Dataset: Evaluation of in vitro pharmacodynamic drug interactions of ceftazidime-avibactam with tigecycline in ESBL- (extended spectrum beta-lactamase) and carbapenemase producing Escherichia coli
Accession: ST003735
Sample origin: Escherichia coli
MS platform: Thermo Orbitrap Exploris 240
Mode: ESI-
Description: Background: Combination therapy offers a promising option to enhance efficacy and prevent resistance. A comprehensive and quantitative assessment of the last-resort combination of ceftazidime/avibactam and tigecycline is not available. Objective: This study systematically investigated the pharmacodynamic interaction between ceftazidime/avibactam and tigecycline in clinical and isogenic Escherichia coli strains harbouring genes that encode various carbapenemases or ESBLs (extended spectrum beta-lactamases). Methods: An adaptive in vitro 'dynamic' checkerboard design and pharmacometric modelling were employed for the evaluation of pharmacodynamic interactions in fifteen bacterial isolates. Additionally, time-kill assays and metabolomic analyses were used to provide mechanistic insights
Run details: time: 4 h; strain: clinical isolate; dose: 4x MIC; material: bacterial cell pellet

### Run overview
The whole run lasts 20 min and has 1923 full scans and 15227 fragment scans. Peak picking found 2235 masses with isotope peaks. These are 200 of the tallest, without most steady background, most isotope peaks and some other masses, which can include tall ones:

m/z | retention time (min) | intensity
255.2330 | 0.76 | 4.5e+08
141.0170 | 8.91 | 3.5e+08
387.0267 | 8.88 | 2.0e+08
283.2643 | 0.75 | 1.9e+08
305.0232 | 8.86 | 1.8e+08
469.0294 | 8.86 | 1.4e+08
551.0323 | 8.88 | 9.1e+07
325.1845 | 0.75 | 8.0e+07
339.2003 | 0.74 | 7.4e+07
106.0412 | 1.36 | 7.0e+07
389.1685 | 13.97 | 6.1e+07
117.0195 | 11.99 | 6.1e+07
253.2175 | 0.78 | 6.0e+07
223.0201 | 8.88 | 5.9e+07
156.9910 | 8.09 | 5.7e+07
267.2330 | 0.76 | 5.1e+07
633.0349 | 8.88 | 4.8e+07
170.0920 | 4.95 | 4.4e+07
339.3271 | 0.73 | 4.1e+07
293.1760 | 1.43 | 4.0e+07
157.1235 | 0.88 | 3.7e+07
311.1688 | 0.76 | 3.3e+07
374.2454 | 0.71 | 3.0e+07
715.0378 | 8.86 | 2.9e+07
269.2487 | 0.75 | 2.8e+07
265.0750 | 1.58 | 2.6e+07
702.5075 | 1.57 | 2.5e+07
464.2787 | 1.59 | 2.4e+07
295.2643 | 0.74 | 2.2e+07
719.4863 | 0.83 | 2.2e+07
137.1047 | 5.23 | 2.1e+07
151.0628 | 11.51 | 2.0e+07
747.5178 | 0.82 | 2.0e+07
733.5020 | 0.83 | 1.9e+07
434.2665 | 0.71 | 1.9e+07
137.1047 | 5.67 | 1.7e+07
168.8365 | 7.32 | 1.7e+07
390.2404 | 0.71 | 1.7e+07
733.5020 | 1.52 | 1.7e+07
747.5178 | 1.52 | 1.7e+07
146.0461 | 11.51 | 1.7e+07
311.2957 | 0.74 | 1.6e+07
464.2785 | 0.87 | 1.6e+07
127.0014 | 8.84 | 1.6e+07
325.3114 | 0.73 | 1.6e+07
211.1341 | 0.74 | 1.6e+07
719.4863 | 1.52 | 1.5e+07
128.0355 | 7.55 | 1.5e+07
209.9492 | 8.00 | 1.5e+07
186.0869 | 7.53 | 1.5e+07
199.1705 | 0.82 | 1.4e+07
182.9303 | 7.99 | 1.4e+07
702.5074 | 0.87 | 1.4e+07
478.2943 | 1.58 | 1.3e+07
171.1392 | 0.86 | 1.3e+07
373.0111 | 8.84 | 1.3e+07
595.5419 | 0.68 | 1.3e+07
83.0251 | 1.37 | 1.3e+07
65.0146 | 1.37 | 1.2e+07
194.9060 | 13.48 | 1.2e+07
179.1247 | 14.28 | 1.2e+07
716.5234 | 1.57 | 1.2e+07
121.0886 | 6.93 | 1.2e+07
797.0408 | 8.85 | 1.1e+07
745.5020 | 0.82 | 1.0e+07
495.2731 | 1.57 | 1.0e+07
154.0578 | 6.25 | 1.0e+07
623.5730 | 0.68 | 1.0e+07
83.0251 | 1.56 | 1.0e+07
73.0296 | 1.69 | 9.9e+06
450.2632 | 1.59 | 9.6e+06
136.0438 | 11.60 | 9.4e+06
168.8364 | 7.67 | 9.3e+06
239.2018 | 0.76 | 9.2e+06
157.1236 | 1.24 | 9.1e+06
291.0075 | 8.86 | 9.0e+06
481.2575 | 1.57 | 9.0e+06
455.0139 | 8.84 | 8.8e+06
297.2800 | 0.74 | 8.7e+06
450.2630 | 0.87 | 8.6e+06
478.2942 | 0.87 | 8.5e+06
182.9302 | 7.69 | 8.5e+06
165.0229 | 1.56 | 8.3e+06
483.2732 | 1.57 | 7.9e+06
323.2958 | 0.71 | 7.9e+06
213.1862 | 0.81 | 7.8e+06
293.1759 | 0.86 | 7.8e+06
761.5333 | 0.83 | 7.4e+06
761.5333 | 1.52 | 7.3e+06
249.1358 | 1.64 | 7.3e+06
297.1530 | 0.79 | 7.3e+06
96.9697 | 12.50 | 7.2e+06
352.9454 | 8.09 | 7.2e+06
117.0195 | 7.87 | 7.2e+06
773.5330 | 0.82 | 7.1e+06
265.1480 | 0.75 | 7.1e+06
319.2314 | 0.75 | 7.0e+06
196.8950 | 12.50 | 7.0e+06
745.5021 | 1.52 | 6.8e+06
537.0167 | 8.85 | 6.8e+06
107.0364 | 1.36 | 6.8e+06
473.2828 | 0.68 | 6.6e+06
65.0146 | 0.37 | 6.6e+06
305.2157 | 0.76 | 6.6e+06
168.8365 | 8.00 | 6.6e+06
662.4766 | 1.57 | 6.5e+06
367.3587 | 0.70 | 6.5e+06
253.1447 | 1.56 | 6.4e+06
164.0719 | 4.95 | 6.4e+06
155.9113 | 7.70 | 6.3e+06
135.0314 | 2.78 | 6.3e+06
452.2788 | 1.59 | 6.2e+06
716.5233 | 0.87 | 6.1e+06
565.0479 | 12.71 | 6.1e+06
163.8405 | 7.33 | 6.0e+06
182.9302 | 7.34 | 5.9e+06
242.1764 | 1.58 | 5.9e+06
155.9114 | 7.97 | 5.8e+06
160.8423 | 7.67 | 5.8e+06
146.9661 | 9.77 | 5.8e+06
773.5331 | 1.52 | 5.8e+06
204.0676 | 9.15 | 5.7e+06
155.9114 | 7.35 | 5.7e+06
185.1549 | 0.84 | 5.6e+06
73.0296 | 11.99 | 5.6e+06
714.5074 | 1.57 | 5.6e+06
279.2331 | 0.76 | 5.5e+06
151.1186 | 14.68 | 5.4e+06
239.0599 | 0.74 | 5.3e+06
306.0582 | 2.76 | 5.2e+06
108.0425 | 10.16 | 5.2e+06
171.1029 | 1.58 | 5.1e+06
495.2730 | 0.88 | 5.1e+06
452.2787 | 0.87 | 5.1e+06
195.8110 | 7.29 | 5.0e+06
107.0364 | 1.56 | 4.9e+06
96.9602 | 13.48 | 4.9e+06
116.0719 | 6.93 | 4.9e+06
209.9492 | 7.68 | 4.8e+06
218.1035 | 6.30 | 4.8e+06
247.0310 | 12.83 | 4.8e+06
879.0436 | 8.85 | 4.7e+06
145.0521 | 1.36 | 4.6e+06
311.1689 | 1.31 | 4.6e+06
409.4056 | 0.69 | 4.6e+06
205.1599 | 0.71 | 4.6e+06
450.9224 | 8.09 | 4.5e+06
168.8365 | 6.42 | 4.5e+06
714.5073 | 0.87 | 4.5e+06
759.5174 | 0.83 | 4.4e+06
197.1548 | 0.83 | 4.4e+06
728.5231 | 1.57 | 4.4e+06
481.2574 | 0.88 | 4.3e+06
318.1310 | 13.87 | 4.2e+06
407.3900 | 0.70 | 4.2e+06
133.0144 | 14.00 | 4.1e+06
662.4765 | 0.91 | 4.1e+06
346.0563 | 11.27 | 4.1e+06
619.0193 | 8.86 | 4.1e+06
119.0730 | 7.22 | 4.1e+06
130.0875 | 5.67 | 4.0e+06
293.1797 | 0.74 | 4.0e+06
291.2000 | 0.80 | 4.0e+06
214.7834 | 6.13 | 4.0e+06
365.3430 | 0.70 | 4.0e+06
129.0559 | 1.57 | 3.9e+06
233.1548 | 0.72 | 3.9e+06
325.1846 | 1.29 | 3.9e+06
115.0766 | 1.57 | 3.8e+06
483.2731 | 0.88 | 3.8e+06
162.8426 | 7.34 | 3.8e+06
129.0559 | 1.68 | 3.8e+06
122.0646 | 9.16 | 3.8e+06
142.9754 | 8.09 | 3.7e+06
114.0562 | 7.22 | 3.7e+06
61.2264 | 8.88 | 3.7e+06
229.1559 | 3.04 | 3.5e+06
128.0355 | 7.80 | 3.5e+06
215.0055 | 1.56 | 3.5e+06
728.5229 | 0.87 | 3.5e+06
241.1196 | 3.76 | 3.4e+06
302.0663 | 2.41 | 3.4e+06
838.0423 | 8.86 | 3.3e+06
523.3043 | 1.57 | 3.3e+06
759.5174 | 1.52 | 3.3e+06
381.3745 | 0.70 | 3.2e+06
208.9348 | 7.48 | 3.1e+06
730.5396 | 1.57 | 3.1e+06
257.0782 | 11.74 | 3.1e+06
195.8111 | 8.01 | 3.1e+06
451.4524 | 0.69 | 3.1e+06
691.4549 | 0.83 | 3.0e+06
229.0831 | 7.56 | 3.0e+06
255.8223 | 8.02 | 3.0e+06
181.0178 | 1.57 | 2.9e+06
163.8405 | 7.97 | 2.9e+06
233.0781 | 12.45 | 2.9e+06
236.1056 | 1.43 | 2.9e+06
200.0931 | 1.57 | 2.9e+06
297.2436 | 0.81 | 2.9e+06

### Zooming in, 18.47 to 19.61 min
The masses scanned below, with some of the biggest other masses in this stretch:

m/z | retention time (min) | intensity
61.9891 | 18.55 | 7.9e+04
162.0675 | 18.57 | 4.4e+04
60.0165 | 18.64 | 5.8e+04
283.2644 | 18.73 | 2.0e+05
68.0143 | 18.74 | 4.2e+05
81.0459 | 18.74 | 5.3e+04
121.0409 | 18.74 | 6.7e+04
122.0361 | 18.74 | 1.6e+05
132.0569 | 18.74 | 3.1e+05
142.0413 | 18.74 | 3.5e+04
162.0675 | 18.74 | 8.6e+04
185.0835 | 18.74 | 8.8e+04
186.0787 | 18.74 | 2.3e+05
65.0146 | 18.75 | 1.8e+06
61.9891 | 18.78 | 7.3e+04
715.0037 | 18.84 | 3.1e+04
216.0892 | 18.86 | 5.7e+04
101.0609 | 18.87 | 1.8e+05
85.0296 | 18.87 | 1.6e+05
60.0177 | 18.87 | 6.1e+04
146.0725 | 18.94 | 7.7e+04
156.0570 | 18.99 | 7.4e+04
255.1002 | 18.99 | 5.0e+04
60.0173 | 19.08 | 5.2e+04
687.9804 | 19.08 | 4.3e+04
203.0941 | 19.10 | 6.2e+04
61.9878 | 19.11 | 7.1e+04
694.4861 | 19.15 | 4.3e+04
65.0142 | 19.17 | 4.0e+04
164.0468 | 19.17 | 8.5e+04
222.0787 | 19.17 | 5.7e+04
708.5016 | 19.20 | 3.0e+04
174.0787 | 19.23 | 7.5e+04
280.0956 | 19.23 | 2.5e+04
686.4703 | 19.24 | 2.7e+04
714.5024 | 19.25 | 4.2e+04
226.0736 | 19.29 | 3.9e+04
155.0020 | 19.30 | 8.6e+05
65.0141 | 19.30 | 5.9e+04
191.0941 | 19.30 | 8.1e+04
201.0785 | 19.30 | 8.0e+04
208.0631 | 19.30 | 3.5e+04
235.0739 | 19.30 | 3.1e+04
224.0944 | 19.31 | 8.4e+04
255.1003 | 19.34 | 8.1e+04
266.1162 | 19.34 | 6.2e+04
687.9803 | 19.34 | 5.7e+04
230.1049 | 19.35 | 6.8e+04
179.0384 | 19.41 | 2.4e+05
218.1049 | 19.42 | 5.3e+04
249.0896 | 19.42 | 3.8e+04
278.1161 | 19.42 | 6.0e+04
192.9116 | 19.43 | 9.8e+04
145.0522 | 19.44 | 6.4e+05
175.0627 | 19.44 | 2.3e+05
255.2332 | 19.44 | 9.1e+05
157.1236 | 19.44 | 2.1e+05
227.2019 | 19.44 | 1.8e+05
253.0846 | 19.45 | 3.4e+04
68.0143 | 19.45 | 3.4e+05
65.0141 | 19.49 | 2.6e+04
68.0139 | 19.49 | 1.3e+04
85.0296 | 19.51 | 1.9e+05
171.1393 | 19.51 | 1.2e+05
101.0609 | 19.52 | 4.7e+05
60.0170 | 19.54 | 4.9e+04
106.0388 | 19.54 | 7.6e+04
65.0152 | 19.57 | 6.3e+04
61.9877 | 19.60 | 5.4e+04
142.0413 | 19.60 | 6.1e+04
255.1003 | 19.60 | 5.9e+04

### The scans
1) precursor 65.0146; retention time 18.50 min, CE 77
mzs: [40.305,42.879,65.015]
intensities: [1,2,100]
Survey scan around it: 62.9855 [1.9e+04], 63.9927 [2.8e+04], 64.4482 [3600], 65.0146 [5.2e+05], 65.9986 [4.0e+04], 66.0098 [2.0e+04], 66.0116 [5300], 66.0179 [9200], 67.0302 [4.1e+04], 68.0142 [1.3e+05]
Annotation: Composition C3HN2-; not identified further. A better scan would help confirm this.

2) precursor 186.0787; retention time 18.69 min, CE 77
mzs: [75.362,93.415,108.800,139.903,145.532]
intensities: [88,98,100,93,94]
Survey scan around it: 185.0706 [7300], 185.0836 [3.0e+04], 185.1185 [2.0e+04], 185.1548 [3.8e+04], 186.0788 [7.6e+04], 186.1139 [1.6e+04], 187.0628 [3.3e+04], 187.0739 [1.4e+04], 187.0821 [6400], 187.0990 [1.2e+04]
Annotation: Ion formula probably C9H8N5-. A better scan would help confirm this. Some main peaks are unassigned, so the spectrum may be mixed.

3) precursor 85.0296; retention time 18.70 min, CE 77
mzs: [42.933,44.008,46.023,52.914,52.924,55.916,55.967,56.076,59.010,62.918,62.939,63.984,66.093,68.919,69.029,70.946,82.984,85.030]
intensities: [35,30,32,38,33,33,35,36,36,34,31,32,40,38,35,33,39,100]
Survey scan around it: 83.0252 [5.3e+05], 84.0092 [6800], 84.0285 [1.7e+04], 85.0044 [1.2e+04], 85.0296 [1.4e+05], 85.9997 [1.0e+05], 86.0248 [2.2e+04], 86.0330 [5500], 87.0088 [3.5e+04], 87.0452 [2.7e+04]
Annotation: Composition C4H5O2-; not identified further. A better scan would help confirm this. Some main peaks are unassigned, so the spectrum may be mixed.

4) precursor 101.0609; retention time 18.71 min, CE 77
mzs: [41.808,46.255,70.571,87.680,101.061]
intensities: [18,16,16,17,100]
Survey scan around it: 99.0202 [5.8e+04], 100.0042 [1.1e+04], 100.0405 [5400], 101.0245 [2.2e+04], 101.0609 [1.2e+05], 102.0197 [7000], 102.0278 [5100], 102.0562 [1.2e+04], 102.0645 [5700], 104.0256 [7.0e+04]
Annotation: Composition C5H9O2-; not identified further. A better scan would help confirm this.

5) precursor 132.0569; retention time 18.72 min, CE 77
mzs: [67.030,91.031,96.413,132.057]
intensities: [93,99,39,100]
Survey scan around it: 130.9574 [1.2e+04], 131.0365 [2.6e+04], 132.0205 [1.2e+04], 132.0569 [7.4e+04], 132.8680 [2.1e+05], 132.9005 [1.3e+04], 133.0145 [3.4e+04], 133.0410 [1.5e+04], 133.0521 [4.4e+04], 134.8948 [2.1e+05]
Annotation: Likely formula C7H7N3 ([M-H]-, ion C7H6N3-). Estimated probability 0.96.
Possible structures for C7H7N3 [M-H]- (probability):
  1-(1H-pyrrol-2-yl)imidazole, c1c[nH]c(-n2ccnc2)c1, p=0.06
  imidazo[1,2-a]pyridin-5-amine, Nc1cccc2nccn12, p=0.06
  3-(cyanomethyl)pentanedinitrile, N#CCC(CC#N)CC#N, p=0.06
  2-(1H-pyrrol-2-yl)-1H-imidazole, c1c[nH]c(-c2ncc[nH]2)c1, p=0.05
  1-(1H-pyrrol-3-yl)imidazole, c1cn(-c2cc[nH]c2)cn1, p=0.04
  none of these, p=0.73
Peak formulas, by exact mass:
  67.030: C3H3N2- loss of C4H3N
  91.031: C5H3N2- loss of C2H3N
  132.057: precursor

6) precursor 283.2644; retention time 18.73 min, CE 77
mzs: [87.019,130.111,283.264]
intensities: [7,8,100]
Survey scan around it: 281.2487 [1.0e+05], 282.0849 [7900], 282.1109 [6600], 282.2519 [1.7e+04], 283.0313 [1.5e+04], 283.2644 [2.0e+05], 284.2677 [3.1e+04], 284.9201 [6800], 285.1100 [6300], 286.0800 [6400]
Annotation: Ion formula probably C18H35O2-. A better scan would help confirm this.

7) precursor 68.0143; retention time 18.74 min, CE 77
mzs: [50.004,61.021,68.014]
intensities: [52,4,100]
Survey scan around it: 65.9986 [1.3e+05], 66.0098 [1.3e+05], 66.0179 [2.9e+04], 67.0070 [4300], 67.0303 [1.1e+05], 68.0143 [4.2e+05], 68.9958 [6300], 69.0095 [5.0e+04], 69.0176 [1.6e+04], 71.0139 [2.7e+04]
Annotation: Likely formula C3H3NO ([M-H]-, ion C3H2NO-). Estimated probability 0.89.
Peak formulas, by exact mass:
  50.004: C3N- loss of H2O
  68.014: precursor

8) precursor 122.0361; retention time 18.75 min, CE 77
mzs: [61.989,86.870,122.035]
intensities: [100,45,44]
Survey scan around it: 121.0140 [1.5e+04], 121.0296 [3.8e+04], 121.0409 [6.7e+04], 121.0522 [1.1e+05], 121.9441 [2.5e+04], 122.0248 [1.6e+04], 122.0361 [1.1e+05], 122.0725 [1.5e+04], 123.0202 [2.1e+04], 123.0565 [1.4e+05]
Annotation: Ion formula probably C5H4N3O-. A better scan would help confirm this. Some main peaks are unassigned, so the spectrum may be mixed.

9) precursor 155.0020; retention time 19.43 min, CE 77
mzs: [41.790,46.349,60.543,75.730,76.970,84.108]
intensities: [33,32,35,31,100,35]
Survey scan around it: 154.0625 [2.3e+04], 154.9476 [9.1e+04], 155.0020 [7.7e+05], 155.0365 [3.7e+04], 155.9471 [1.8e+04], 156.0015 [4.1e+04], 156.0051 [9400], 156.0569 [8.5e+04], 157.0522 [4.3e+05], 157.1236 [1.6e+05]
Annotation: Ion formula probably C3H7O5S-. A better scan would help confirm this.

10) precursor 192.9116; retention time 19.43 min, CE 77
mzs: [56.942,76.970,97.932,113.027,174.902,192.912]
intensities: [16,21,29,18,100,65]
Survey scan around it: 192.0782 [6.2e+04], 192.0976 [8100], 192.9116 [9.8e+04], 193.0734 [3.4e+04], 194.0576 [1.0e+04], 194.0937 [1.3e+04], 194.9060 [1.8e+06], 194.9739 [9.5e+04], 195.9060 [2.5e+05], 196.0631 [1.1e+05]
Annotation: Likely inorganic or metal-containing ion. A better scan would help confirm this. Estimated probability 0.78.

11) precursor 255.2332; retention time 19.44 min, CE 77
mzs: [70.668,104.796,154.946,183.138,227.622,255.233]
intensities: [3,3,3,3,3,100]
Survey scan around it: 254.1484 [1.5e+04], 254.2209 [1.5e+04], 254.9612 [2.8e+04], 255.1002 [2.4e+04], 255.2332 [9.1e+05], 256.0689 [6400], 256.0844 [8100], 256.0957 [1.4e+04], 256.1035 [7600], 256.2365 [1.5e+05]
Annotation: Composition C16H31O2-; not identified further. A better scan would help confirm this.

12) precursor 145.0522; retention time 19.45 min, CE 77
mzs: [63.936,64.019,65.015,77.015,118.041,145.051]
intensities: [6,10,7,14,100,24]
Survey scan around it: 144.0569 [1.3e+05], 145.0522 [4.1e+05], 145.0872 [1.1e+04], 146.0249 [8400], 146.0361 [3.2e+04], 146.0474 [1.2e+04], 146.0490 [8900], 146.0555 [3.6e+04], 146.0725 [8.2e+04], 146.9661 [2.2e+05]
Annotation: Likely formula C7H6N4 ([M-H]-, ion C7H5N4-). A better scan would help confirm this. Estimated probability 0.87.
Peak formulas, by exact mass:
  64.019: C4H2N- loss of C3H3N3
  65.015: C3HN2- loss of C4H4N2
  77.015: C4HN2- loss of C3H4N2
  118.041: C6H4N3- loss of HCN
  145.051: precursor

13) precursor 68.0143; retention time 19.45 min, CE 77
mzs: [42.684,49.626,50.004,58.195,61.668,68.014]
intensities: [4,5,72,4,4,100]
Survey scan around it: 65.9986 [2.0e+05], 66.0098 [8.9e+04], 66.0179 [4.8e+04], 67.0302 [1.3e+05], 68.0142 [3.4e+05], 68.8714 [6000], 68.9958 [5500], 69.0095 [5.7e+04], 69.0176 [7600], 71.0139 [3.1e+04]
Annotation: Likely formula C3H3NO ([M-H]-, ion C3H2NO-). A better scan would help confirm this. Estimated probability 0.86.
Peak formulas, by exact mass:
  50.004: C3N- loss of H2O
  68.014: precursor

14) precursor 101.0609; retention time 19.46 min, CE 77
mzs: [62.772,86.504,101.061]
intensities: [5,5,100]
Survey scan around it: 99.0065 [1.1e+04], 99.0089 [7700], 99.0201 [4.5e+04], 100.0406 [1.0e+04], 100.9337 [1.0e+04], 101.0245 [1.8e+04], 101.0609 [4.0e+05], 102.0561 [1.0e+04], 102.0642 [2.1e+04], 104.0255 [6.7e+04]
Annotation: Composition C5H9O2-; not identified further. A better scan would help confirm this.

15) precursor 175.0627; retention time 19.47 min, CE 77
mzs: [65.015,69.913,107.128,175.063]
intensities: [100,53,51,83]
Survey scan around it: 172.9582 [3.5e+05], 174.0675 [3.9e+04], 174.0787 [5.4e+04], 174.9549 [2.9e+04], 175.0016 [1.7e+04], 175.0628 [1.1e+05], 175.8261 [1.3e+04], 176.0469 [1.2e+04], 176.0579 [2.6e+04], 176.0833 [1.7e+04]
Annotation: Likely formula C8H8N4O ([M-H]-, ion C8H7N4O-).

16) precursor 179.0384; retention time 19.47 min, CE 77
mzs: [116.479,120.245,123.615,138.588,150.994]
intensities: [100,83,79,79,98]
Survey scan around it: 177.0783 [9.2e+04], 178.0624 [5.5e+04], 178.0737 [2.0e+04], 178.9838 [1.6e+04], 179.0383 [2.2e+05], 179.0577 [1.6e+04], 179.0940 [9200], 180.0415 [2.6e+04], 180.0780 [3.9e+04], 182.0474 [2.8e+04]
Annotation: Ion formula probably C6H11O4S-. A better scan would help confirm this. Some main peaks are unassigned, so the spectrum may be mixed.

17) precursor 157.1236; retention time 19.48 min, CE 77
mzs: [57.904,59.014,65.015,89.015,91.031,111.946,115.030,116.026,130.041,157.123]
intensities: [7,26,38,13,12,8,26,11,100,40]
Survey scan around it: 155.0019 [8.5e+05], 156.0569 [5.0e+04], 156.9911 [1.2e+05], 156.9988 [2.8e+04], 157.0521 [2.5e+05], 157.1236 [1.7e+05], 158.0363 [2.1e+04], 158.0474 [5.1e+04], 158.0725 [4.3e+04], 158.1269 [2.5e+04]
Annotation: Likely formula C9H18O2 ([M-H]-, ion C9H17O2-). Some main peaks are unassigned, so the spectrum may be mixed. The spectrum may be mixed.

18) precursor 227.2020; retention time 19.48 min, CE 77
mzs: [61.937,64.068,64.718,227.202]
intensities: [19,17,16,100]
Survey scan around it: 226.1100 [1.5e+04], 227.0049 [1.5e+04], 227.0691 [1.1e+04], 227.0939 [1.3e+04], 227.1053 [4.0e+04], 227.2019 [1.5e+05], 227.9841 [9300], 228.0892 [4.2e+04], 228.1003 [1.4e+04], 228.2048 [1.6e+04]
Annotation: Composition C14H27O2-; not identified further. A better scan would help confirm this.

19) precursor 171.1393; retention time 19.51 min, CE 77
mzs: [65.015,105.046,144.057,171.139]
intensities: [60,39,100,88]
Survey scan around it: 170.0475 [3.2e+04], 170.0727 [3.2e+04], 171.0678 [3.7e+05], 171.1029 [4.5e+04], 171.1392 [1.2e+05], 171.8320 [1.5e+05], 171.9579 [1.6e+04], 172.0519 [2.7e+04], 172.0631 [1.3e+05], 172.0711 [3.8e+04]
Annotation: Likely formula C10H20O2 ([M-H]-, ion C10H19O2-). The spectrum may be mixed.

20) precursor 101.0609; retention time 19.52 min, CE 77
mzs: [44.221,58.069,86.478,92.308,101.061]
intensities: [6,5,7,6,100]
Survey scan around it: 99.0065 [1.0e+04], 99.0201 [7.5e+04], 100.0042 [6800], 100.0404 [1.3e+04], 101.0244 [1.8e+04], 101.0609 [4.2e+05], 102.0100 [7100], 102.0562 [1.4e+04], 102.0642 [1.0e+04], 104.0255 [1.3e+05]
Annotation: Composition C5H9O2-; not identified further. A better scan would help confirm this.

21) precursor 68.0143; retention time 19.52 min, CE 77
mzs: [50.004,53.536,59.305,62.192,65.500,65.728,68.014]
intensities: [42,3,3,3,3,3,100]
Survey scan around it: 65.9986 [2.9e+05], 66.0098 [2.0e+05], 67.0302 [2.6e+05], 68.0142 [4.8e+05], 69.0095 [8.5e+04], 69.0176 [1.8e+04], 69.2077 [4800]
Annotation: Likely formula C3H3NO ([M-H]-, ion C3H2NO-). A better scan would help confirm this. Estimated probability 0.84.
Peak formulas, by exact mass:
  50.004: C3N- loss of H2O
  68.014: precursor

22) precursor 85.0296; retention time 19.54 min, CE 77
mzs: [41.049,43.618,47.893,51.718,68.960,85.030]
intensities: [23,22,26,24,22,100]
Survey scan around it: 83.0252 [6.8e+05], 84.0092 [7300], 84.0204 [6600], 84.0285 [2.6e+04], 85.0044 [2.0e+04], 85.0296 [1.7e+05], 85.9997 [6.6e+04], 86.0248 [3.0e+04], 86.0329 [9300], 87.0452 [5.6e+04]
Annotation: Ion formula probably C4H5O2-. A better scan would help confirm this. Some main peaks are unassigned, so the spectrum may be mixed.

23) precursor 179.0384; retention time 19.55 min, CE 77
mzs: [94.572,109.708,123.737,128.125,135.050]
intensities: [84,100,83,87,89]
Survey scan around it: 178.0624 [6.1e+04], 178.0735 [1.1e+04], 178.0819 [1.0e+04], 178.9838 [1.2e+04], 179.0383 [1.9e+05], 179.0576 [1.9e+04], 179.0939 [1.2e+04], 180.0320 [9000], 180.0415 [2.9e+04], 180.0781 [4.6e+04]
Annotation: Composition C6H11O4S-; not identified further. A better scan would help confirm this. Some main peaks are unassigned, so the spectrum may be mixed.

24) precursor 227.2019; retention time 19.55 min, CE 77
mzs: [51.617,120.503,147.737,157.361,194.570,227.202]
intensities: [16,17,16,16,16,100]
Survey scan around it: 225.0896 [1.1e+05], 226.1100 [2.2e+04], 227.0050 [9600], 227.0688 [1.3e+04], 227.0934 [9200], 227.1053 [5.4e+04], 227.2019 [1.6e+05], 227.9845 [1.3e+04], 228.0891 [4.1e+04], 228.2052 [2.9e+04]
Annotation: Composition C14H27O2-; not identified further. A better scan would help confirm this.

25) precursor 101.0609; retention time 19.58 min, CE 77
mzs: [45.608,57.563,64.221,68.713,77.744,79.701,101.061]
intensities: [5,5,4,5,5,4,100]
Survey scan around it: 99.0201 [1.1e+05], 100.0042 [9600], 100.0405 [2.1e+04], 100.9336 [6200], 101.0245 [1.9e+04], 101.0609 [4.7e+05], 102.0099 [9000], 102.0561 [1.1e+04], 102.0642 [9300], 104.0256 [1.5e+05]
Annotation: Ion formula probably C5H9O2-. A better scan would help confirm this.

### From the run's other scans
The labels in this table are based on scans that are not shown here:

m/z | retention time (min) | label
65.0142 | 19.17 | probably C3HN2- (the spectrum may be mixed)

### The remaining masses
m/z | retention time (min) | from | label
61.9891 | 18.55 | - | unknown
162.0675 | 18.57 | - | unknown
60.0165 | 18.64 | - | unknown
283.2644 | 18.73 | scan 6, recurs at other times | tentatively C18H35O2- (perhaps background, or a peak's tail)
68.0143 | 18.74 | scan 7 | probably C3H3NO [M-H]-
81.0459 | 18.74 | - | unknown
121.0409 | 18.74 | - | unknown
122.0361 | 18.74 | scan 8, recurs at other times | tentatively C5H4N3O- (the spectrum may be mixed) (perhaps background, or a peak's tail)
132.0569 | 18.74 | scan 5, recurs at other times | probably C7H7N3 [M-H]- (perhaps background, or a peak's tail)
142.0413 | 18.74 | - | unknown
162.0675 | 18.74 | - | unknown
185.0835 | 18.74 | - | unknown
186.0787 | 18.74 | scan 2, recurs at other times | tentatively C9H8N5- (the spectrum may be mixed) (perhaps background, or a peak's tail)
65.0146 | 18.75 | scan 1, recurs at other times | probably C3HN2- (perhaps background, or a peak's tail)
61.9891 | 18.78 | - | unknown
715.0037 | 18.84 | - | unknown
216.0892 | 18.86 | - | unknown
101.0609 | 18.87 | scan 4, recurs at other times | probably C5H9O2- (perhaps background, or a peak's tail)
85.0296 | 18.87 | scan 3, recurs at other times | probably C4H5O2- (the spectrum may be mixed) (perhaps background, or a peak's tail)
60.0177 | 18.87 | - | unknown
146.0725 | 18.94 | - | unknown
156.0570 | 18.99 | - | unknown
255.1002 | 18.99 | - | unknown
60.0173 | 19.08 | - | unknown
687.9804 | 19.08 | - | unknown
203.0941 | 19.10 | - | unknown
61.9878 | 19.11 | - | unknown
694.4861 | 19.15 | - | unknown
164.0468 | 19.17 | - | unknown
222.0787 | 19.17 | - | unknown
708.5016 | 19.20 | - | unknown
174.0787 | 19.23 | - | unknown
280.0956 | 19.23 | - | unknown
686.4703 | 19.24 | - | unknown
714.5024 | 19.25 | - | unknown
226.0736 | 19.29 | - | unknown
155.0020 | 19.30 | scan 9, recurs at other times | tentatively C3H7O5S- (perhaps background, or a peak's tail)
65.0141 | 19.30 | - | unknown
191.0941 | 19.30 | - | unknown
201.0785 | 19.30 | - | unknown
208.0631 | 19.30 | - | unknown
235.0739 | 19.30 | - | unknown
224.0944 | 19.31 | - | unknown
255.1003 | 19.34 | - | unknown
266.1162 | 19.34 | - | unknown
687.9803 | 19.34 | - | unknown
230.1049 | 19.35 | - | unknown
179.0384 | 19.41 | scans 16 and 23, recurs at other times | tentatively C6H11O4S- (the spectrum may be mixed) (perhaps background, or a peak's tail)
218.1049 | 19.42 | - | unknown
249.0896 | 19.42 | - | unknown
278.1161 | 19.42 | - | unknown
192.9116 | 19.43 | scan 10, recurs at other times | probably an inorganic or metal-containing ion (perhaps background, or a peak's tail)
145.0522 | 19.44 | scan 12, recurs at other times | probably C7H6N4 [M-H]- (perhaps background, or a peak's tail)
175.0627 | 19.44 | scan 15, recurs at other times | probably C8H8N4O [M-H]- (perhaps background, or a peak's tail)
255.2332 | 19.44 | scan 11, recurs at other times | probably C16H31O2- (perhaps background, or a peak's tail)
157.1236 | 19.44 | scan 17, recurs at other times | probably C9H18O2 [M-H]- (the spectrum may be mixed) (perhaps background, or a peak's tail)
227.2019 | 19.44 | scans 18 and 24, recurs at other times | probably C14H27O2- (perhaps background, or a peak's tail)
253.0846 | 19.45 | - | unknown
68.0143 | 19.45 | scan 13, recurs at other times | probably C3H3NO [M-H]- (perhaps background, or a peak's tail)
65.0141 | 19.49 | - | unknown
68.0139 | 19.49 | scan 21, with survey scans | probably an isotope peak of 66.0179, and not the ion that its scan alone suggests
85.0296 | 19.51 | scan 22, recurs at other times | tentatively C4H5O2- (the spectrum may be mixed) (perhaps background, or a peak's tail)
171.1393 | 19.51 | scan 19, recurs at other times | probably C10H20O2 [M-H]- (the spectrum may be mixed) (perhaps background, or a peak's tail)
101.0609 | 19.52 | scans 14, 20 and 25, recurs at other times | probably C5H9O2- (perhaps background, or a peak's tail)
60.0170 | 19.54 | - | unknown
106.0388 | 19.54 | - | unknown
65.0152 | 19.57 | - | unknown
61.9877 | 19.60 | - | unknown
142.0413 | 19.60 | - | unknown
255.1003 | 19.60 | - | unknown